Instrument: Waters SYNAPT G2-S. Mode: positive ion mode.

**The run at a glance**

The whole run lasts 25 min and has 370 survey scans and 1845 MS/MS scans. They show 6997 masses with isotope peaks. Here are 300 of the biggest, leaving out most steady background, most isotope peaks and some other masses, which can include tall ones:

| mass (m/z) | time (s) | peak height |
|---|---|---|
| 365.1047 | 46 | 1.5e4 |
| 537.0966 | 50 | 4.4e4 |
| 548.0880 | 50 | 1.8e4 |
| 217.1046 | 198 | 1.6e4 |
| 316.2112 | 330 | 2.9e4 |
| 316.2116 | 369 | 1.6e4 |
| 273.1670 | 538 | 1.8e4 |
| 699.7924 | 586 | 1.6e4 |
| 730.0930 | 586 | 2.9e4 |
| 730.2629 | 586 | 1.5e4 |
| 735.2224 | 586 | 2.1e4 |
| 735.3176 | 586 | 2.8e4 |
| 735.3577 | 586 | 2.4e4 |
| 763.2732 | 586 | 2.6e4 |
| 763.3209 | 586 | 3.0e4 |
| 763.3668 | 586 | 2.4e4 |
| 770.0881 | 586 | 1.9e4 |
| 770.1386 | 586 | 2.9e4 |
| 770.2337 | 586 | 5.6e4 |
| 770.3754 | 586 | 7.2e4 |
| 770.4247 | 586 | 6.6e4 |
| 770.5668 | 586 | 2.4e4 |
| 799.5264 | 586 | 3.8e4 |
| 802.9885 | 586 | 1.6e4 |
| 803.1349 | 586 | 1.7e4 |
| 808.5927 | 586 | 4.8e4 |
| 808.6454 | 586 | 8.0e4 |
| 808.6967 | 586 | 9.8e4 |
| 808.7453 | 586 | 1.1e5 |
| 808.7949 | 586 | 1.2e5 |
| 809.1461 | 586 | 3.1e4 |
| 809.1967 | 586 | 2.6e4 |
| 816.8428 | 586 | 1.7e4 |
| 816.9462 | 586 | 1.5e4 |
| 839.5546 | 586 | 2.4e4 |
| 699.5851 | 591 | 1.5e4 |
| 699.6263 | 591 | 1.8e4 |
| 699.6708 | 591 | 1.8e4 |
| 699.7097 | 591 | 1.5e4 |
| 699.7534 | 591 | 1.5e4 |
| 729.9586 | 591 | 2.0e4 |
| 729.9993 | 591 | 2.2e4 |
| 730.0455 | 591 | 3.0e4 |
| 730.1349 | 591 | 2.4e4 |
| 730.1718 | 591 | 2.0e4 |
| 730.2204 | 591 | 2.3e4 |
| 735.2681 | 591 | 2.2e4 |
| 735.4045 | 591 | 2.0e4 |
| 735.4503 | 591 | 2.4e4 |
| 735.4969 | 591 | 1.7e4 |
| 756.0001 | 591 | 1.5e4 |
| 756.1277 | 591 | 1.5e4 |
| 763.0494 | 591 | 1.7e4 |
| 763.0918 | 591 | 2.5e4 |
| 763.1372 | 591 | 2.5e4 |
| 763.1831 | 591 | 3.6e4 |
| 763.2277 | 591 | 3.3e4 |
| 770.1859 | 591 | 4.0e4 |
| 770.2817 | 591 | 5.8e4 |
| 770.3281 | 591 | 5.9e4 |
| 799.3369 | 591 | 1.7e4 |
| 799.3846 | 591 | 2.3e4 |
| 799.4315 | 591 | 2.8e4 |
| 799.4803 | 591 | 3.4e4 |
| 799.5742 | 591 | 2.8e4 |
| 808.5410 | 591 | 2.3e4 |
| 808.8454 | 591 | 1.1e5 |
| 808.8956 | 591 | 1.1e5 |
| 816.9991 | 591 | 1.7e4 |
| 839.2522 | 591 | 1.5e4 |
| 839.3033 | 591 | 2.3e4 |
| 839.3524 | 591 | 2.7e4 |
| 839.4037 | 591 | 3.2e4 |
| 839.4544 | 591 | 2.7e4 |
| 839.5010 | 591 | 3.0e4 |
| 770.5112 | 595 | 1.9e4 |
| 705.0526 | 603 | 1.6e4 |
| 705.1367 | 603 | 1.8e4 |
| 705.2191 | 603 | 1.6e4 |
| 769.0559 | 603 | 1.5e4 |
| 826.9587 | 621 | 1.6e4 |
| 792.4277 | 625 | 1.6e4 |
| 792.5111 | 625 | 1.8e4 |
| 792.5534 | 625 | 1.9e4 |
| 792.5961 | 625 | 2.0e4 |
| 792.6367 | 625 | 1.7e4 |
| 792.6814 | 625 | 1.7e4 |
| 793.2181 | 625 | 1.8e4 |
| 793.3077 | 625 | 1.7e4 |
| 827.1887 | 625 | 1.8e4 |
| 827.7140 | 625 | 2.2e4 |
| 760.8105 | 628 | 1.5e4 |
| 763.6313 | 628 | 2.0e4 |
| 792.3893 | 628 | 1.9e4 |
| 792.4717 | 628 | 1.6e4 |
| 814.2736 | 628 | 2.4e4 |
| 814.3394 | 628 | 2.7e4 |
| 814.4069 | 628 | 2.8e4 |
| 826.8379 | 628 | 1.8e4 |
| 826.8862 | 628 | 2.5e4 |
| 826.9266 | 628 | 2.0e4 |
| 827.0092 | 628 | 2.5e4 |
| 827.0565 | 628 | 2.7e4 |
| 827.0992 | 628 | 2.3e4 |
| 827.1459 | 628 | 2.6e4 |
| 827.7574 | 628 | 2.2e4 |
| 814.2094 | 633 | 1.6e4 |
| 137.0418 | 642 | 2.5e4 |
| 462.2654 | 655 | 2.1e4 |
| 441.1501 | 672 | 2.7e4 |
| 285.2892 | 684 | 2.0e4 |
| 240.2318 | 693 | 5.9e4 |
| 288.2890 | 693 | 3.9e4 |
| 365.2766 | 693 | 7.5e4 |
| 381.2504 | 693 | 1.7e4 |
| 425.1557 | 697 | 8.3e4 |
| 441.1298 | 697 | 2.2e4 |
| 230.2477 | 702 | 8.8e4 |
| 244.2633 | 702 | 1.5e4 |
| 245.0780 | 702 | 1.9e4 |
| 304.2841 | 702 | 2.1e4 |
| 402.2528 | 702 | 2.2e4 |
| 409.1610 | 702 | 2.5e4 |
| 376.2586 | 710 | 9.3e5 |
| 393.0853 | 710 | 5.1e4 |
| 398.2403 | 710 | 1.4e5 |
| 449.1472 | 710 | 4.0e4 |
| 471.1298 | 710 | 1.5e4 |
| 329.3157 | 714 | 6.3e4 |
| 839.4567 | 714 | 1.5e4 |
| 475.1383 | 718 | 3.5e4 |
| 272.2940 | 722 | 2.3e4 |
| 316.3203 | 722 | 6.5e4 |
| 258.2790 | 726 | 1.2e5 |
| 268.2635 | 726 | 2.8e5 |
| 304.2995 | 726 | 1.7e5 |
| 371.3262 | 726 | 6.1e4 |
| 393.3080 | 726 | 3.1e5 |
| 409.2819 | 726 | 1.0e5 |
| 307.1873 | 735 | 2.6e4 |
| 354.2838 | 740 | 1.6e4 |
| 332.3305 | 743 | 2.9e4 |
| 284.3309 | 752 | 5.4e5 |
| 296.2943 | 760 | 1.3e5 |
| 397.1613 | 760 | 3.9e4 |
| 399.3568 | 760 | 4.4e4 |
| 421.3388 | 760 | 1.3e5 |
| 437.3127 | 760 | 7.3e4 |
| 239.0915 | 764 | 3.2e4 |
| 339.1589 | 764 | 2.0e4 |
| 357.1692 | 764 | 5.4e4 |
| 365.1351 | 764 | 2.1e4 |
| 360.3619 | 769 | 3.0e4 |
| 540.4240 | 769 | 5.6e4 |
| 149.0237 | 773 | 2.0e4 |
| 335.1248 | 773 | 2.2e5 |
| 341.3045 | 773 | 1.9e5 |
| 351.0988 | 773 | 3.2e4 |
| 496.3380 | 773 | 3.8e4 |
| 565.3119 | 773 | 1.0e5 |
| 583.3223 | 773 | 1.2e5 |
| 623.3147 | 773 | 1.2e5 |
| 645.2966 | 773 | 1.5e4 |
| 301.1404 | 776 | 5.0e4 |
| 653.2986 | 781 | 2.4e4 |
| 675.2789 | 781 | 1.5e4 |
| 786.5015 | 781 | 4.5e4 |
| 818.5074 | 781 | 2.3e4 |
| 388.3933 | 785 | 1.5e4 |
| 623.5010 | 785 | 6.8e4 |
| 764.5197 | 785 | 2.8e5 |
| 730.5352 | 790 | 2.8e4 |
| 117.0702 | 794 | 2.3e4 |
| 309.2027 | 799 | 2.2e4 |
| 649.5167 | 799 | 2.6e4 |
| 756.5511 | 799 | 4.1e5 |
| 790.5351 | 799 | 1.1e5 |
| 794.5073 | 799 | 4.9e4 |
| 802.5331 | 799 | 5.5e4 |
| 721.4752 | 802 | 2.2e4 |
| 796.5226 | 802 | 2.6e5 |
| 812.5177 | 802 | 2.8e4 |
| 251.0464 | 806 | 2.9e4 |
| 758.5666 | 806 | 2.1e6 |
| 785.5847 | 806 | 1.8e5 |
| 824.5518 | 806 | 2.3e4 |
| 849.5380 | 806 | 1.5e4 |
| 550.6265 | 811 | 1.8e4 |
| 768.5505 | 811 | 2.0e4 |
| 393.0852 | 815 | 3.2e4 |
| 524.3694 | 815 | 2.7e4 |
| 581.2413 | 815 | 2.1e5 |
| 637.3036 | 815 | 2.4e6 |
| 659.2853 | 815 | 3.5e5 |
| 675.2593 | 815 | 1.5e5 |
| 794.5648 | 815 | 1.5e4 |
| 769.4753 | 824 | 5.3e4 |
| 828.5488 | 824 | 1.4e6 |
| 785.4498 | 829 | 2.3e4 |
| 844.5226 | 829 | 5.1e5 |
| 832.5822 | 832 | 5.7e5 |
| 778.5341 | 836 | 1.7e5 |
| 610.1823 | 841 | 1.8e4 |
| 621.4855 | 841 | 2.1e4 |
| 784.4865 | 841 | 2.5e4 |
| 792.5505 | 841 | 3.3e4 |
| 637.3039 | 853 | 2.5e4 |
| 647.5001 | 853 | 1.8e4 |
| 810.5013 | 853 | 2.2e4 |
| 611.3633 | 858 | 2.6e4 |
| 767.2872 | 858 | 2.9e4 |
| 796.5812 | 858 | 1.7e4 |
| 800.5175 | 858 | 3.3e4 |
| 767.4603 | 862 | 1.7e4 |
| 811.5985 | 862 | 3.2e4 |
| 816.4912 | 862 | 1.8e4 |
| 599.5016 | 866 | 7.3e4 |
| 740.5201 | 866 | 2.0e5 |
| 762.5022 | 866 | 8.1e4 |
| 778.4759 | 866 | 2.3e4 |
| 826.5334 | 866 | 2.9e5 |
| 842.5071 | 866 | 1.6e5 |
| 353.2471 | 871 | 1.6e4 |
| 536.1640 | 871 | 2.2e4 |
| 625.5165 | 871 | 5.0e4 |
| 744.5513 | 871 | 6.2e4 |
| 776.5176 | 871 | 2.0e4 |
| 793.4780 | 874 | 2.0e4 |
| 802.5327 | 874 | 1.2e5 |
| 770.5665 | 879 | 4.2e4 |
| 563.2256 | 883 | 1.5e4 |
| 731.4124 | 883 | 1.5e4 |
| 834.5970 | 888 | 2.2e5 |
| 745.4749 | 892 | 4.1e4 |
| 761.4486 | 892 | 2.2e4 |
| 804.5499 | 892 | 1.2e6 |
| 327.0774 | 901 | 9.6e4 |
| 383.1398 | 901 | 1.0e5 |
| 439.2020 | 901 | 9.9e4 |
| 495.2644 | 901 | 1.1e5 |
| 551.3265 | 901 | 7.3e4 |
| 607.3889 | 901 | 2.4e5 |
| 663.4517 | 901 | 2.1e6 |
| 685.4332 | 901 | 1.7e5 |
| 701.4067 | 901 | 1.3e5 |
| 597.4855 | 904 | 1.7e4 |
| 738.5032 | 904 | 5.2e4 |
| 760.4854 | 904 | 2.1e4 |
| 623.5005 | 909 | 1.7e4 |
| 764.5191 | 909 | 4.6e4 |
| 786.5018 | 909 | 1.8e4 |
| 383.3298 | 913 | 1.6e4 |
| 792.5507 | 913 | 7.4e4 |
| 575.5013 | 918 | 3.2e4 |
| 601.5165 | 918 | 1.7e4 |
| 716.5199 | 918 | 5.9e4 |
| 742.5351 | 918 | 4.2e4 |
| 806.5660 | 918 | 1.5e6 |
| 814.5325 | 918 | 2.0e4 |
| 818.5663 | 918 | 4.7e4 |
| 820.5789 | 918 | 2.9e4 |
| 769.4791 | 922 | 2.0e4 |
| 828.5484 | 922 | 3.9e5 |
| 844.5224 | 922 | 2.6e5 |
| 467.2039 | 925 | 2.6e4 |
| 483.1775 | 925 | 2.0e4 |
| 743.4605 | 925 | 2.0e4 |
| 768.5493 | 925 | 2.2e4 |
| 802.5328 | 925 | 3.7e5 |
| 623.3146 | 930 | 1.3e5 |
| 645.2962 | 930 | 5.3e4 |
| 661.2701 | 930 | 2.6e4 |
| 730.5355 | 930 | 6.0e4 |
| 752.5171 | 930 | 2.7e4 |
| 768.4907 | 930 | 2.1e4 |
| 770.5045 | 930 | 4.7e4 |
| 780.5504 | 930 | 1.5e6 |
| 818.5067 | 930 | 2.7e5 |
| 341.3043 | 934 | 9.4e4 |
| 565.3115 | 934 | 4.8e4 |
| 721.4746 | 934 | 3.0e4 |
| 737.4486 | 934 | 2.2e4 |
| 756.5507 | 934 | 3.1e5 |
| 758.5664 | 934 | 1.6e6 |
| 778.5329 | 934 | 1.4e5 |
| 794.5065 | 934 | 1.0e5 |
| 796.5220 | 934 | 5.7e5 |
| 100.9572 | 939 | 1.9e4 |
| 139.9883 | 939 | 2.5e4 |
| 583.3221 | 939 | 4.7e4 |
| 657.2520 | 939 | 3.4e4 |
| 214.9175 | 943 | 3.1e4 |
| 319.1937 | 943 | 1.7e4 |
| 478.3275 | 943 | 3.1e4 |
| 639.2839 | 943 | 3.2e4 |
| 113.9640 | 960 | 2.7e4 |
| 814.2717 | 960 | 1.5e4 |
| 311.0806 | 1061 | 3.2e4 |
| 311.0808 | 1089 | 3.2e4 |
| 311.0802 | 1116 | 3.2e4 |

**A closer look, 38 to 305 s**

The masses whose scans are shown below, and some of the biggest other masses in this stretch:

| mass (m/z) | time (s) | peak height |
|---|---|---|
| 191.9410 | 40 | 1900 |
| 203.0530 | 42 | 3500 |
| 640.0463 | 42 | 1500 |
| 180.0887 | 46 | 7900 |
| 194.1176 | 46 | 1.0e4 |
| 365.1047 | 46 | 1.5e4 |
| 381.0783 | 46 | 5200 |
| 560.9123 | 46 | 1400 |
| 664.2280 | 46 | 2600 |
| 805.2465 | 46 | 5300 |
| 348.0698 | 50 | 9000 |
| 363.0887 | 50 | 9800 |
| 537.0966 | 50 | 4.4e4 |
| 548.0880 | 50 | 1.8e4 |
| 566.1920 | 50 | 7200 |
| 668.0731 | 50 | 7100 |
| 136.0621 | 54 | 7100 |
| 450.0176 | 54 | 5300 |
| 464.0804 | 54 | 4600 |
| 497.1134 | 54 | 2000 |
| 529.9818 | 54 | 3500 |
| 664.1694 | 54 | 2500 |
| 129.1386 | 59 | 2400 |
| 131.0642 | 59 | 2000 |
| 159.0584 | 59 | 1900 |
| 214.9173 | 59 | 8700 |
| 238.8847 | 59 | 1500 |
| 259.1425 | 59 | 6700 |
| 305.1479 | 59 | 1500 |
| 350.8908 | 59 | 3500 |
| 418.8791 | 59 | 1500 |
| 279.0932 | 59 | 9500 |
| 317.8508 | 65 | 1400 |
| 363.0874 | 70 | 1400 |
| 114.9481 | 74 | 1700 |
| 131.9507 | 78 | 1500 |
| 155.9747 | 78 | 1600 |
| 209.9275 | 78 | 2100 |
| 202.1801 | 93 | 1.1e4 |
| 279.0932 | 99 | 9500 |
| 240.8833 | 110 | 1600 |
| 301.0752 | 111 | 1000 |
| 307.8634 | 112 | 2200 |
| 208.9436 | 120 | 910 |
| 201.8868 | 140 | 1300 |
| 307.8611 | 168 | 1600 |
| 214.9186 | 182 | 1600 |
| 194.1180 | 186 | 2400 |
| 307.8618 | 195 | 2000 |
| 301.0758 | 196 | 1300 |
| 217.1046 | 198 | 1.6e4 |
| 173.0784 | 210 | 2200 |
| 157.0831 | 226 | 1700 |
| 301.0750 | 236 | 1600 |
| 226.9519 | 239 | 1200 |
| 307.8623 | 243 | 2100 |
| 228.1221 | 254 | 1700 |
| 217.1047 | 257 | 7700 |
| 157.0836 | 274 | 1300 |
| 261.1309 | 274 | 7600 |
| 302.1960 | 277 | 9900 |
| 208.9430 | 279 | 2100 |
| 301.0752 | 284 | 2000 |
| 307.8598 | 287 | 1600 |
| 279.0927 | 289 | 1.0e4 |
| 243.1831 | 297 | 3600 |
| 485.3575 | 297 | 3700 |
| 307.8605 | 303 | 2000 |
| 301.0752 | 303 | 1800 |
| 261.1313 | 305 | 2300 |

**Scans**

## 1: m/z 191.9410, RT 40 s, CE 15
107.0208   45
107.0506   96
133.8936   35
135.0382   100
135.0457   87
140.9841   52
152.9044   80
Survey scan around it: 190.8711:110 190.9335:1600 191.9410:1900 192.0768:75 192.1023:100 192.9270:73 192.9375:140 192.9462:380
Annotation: Likely inorganic or metal-containing ion. This scan alone may not settle the call.

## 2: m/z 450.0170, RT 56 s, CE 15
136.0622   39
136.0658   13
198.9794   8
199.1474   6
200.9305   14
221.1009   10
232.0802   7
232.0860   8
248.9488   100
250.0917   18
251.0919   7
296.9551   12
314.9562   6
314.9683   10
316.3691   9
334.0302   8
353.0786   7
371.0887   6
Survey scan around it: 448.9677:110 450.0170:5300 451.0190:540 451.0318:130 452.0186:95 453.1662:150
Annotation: [M+Na]+ of C10H15N5O10P2; best candidate, uncertain: Adenosine 5'-diphosphate, Nc1ncnc2c1ncn2C1OC(COP(=O)(O)OP(=O)(O)O)C(O)C1O. This scan alone may not settle the call.
Fragment ions: 136.0622 = C5H6N5+; 221.1009 = C8H14N4NaO2+; 232.0860 = C8H15N3O3P+; 250.0917 = C8H13N5NaO3+ (C2H2O7P2 lost); 314.9562 = C9H5N2O7P2+
Candidates for C10H15N5O10P2 [M+Na]+, with the chance of each: 0.52 Adenosine 5'-diphosphate, Nc1ncnc2c1ncn2C1OC(COP(=O)(O)OP(=O)(O)O)C(O)C1O; 0.05 Adenosine 3',5'-diphosphate, Nc1ncnc2c1ncn2C1OC(COP(=O)(O)O)C(OP(=O)(O)O)C1O; 0.04 adenosine-2'-5'-diphosphate, Nc1ncnc2c1ncn2C1OC(COP(=O)(O)O)C(O)C1OP(=O)(O)O; 0.03 Nc1ncnc2c1ncn2C1OC(CO)C(OP(=O)(O)OP(=O)(O)O)C1O; 0.36 none of these

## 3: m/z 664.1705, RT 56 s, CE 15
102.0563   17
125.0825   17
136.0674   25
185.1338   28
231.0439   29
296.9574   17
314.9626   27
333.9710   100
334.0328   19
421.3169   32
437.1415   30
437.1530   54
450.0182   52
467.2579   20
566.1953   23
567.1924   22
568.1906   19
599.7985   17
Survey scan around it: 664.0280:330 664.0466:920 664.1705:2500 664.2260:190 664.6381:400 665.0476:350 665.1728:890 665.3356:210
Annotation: No confident match or formula. The spectrum may be mixed.

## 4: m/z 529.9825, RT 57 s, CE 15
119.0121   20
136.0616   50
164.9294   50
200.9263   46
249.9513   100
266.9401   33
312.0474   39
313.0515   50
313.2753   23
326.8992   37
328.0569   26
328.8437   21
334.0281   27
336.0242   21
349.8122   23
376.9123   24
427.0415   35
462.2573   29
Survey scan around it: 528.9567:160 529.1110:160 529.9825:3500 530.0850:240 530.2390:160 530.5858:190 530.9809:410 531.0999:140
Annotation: Tentative composition C10H16N5NaO13P3+.

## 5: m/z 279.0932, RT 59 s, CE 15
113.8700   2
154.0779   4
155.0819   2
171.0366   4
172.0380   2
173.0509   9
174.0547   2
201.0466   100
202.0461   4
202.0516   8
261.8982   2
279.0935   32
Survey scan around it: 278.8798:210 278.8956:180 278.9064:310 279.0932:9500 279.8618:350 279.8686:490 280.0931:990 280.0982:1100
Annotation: [M+H]+ of C18H15OP; best candidate, uncertain: Triphenylphosphine oxide, O=P(c1ccccc1)(c1ccccc1)c1ccccc1. Likely class: Benzene and substituted derivatives. This scan alone may not settle the call.
Fragment ions: 201.0466 = C12H10OP+ (C6H6 lost); 279.0935 = precursor
Candidates for C18H15OP [M+H]+, with the chance of each: 0.70 Triphenylphosphine oxide, O=P(c1ccccc1)(c1ccccc1)c1ccccc1; 0.30 none of these

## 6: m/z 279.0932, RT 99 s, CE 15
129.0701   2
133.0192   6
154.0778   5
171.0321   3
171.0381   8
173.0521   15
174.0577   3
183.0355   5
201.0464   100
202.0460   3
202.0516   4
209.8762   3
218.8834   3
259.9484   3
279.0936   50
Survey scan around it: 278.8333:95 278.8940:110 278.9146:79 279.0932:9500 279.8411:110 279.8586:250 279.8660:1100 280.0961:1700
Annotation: [M+H]+ of C18H15OP; best candidate, uncertain: Triphenylphosphine oxide, O=P(c1ccccc1)(c1ccccc1)c1ccccc1. Likely class: Benzene and substituted derivatives. This scan alone may not settle the call.
Fragment ions: 201.0464 = C12H10OP+ (C6H6 lost); 279.0936 = precursor
Candidates for C18H15OP [M+H]+, with the chance of each: 0.70 Triphenylphosphine oxide, O=P(c1ccccc1)(c1ccccc1)c1ccccc1; 0.30 none of these

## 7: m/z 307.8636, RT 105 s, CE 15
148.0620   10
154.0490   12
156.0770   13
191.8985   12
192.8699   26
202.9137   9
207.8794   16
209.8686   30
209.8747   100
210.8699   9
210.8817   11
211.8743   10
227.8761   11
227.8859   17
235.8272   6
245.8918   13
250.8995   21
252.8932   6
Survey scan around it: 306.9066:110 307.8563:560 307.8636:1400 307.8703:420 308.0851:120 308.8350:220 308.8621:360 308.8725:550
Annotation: Not annotated. The spectrum may be mixed.

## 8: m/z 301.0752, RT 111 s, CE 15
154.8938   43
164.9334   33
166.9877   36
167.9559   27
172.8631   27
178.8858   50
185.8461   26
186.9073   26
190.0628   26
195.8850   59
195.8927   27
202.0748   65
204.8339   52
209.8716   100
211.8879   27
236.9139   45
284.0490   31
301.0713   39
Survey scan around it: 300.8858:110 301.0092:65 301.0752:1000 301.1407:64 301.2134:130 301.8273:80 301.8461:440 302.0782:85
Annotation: Tentative composition C18H15NaOP+. Another ion of the same compound would help confirm this. Much of the strong signal is not assigned to this ion.

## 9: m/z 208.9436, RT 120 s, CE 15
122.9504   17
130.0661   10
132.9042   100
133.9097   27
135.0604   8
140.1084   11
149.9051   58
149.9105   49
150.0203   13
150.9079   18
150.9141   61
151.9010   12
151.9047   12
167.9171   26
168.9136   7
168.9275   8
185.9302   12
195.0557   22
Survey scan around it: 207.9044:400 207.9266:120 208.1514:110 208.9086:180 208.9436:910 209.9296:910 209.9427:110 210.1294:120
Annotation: Likely inorganic or metal-containing ion. The spectrum may be mixed.

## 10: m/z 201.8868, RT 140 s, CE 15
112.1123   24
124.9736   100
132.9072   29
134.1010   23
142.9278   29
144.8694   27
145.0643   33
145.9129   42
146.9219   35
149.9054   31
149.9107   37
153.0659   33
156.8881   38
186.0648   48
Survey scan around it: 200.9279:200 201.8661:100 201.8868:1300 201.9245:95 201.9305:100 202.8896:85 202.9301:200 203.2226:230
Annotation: No annotation.

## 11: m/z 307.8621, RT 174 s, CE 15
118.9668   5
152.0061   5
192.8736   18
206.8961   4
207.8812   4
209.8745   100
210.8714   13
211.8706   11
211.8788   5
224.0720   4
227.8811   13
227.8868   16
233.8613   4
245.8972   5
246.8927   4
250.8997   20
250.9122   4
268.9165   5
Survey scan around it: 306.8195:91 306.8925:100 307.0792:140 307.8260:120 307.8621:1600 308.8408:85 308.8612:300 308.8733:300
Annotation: Likely inorganic or metal-containing ion.

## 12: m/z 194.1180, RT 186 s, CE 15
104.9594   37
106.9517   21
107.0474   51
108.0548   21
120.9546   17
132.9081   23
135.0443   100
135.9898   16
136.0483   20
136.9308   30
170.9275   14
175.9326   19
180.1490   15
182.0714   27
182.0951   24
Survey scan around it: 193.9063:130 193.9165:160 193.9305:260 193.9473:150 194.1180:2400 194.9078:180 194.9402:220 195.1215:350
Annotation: Tentative composition C11H16NO2+. The call may need more than this one scan. Much of the strong signal is not assigned to this ion.

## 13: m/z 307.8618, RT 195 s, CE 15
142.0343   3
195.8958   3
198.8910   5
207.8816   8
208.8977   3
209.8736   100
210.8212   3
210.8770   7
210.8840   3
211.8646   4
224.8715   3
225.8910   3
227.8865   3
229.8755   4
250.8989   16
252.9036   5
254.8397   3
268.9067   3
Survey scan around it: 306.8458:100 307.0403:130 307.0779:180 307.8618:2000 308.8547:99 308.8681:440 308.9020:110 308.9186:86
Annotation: Likely inorganic or metal-containing ion.

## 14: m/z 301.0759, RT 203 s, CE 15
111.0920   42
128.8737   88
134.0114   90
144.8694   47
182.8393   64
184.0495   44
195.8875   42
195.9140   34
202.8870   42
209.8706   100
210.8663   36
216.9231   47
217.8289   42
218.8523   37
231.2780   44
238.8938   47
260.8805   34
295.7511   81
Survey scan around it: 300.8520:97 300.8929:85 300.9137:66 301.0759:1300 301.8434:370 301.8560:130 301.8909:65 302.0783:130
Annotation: Tentative composition C18H15NaOP+. Another ion of the same compound would help confirm this. Much of the strong signal is not assigned to this ion.

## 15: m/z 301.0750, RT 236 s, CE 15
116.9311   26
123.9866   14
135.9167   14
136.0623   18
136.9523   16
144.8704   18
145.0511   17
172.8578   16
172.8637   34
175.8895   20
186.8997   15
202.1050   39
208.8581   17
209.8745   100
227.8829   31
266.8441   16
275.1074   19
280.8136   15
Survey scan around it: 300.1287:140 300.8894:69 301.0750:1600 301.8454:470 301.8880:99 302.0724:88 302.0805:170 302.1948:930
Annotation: Ion formula C18H15NaOP+; adduct and structure open. Another ion of the same compound would help confirm this. Much of the strong signal is not assigned to this ion.

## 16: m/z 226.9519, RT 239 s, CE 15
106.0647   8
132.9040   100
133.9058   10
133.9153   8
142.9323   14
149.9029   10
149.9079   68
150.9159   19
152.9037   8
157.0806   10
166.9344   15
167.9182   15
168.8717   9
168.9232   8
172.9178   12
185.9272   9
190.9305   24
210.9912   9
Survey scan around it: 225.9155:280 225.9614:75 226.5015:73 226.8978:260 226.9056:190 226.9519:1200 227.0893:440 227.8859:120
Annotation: No confident match or formula. The spectrum may be mixed.

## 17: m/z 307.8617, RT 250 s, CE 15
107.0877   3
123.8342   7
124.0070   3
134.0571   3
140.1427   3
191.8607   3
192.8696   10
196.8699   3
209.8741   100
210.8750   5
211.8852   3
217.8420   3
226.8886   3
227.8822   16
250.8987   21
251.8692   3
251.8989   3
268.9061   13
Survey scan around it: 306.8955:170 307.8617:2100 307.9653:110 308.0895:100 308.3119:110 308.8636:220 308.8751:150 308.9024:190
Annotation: Likely inorganic or metal-containing ion.

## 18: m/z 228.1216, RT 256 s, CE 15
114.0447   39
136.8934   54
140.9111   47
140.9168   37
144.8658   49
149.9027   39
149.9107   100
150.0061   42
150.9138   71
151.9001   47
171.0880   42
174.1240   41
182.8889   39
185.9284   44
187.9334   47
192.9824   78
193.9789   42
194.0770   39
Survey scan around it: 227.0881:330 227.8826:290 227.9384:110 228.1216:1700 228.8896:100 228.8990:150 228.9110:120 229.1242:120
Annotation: No confident match or formula.

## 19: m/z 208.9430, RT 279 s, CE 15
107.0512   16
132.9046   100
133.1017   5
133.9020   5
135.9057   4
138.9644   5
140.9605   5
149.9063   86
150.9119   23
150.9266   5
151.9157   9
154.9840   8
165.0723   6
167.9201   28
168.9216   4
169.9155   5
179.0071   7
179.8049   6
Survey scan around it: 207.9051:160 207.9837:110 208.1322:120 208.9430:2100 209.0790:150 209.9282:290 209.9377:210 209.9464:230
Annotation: Likely inorganic or metal-containing ion.

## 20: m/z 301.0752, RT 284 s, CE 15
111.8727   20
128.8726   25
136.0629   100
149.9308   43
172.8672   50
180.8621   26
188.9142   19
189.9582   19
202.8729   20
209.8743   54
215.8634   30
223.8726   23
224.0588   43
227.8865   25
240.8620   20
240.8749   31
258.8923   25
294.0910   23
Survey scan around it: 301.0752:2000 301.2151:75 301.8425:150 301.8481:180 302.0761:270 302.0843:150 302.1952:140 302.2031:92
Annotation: Ion formula C18H15NaOP+; adduct and structure open. Another ion of the same compound would help confirm this. Much of the strong signal is not assigned to this ion.

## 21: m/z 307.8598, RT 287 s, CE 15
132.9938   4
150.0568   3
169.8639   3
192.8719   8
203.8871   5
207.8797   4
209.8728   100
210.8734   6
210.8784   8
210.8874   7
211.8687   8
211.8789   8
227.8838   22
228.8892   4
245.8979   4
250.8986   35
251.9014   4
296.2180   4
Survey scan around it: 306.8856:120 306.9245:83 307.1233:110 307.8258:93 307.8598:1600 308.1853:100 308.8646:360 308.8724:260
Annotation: Likely inorganic or metal-containing ion.

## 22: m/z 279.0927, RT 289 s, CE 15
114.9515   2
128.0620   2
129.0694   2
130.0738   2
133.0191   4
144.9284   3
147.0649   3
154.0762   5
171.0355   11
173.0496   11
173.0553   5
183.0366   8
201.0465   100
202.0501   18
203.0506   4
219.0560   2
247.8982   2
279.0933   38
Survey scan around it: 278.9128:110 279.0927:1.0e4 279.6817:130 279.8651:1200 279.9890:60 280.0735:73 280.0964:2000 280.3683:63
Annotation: [M+H]+ of C18H15OP; best candidate, uncertain: Triphenylphosphine oxide, O=P(c1ccccc1)(c1ccccc1)c1ccccc1. This scan alone may not settle the call.
Fragment ions: 201.0465 = C12H10OP+ (C6H6 lost); 279.0933 = precursor
Candidates for C18H15OP [M+H]+, with the chance of each: 0.70 Triphenylphosphine oxide, O=P(c1ccccc1)(c1ccccc1)c1ccccc1; 0.30 none of these

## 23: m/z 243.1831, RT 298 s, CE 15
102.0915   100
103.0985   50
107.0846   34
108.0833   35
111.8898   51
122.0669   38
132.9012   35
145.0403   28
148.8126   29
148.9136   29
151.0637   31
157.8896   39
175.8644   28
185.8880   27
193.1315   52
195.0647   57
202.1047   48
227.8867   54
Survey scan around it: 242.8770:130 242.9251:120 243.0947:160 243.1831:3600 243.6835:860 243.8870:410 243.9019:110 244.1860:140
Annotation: No confident match or formula.

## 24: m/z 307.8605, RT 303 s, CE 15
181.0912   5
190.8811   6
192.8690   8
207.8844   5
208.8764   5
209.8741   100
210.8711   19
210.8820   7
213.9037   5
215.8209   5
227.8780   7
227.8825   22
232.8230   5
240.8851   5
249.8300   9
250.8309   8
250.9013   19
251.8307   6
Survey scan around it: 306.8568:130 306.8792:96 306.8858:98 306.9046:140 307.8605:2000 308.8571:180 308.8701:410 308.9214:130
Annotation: Likely inorganic or metal-containing ion. This scan alone may not settle the call.

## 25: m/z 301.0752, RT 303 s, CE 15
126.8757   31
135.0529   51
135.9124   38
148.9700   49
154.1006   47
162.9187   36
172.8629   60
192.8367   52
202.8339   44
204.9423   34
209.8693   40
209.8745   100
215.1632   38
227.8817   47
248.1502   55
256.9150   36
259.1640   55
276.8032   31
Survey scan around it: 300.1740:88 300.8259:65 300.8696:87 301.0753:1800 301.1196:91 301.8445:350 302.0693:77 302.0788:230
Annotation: Tentative composition C18H15NaOP+. Another ion of the same compound would help confirm this. Much of the strong signal is not assigned to this ion.

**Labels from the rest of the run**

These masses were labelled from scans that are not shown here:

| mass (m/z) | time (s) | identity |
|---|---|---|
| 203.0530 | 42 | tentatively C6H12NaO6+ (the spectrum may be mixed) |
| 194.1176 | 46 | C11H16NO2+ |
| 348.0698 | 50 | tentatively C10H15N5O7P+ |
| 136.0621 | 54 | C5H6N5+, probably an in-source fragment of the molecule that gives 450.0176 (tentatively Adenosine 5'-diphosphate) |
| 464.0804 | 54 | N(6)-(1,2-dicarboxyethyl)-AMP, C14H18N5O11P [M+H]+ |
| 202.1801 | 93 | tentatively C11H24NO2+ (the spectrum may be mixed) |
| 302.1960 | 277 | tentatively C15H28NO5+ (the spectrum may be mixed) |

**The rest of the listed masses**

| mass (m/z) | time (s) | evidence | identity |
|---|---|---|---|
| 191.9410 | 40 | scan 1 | probably an inorganic or metal-containing ion |
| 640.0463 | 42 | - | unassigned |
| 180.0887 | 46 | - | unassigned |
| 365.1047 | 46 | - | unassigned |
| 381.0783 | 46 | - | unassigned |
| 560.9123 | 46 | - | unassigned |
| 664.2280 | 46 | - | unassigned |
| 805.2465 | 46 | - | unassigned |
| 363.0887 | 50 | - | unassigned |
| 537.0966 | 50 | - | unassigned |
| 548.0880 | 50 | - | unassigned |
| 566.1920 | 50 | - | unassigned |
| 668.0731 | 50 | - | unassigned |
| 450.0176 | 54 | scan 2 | tentatively Adenosine 5'-diphosphate, C10H15N5O10P2 [M+Na]+ |
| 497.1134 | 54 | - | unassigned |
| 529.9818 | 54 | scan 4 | tentatively C10H16N5NaO13P3+ |
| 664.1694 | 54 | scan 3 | unassigned |
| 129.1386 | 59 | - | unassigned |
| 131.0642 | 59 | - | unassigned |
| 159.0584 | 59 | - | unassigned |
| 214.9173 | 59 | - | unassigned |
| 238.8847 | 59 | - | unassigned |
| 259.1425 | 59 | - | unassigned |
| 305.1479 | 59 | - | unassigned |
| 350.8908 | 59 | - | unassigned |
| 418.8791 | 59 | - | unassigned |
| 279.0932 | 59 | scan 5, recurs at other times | tentatively Triphenylphosphine oxide, C18H15OP [M+H]+, usually a lab contaminant (perhaps background, or a peak's tail) |
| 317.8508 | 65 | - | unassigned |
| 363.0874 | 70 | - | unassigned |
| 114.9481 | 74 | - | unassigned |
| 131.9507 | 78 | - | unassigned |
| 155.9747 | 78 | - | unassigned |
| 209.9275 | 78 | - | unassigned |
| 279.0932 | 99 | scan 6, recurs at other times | tentatively Triphenylphosphine oxide, C18H15OP [M+H]+, usually a lab contaminant (perhaps background, or a peak's tail) |
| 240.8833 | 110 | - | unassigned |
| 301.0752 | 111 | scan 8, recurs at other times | tentatively C18H15NaOP+ (the spectrum may be mixed) (perhaps background, or a peak's tail) |
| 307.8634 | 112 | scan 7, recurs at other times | unassigned (perhaps background, or a peak's tail) |
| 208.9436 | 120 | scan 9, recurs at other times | probably an inorganic or metal-containing ion (perhaps background, or a peak's tail) |
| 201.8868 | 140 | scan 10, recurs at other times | unassigned (perhaps background, or a peak's tail) |
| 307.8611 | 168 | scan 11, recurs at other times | probably an inorganic or metal-containing ion (perhaps background, or a peak's tail) |
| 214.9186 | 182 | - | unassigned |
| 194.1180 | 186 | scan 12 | tentatively C11H16NO2+ (the spectrum may be mixed) |
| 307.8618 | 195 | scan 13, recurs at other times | probably an inorganic or metal-containing ion (perhaps background, or a peak's tail) |
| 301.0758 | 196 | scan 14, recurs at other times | tentatively C18H15NaOP+ (the spectrum may be mixed) (perhaps background, or a peak's tail) |
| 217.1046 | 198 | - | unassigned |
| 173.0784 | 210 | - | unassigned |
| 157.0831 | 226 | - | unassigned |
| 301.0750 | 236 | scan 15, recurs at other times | probably C18H15NaOP+ (the spectrum may be mixed) (perhaps background, or a peak's tail) |
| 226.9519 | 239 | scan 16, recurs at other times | unassigned (perhaps background, or a peak's tail) |
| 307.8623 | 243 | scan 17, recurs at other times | probably an inorganic or metal-containing ion (perhaps background, or a peak's tail) |
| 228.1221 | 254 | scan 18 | unassigned |
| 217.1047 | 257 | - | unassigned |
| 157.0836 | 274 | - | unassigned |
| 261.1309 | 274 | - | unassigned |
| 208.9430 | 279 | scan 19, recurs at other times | probably an inorganic or metal-containing ion (perhaps background, or a peak's tail) |
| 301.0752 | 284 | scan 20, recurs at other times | probably C18H15NaOP+ (the spectrum may be mixed) (perhaps background, or a peak's tail) |
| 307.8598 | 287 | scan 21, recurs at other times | probably an inorganic or metal-containing ion (perhaps background, or a peak's tail) |
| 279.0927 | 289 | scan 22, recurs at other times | tentatively Triphenylphosphine oxide, C18H15OP [M+H]+, usually a lab contaminant (perhaps background, or a peak's tail) |
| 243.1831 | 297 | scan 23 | unassigned |
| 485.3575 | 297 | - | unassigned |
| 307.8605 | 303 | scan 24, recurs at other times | probably an inorganic or metal-containing ion (perhaps background, or a peak's tail) |
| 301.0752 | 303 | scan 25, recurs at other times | tentatively C18H15NaOP+ (the spectrum may be mixed) (perhaps background, or a peak's tail) |
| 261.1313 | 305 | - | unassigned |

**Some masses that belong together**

- At 54 s, 2 masses probably come from one molecule, tentatively Adenosine 5'-diphosphate (C10H15N5O10P2): 450.0176 [M+Na]+ and 136.0621 fragment.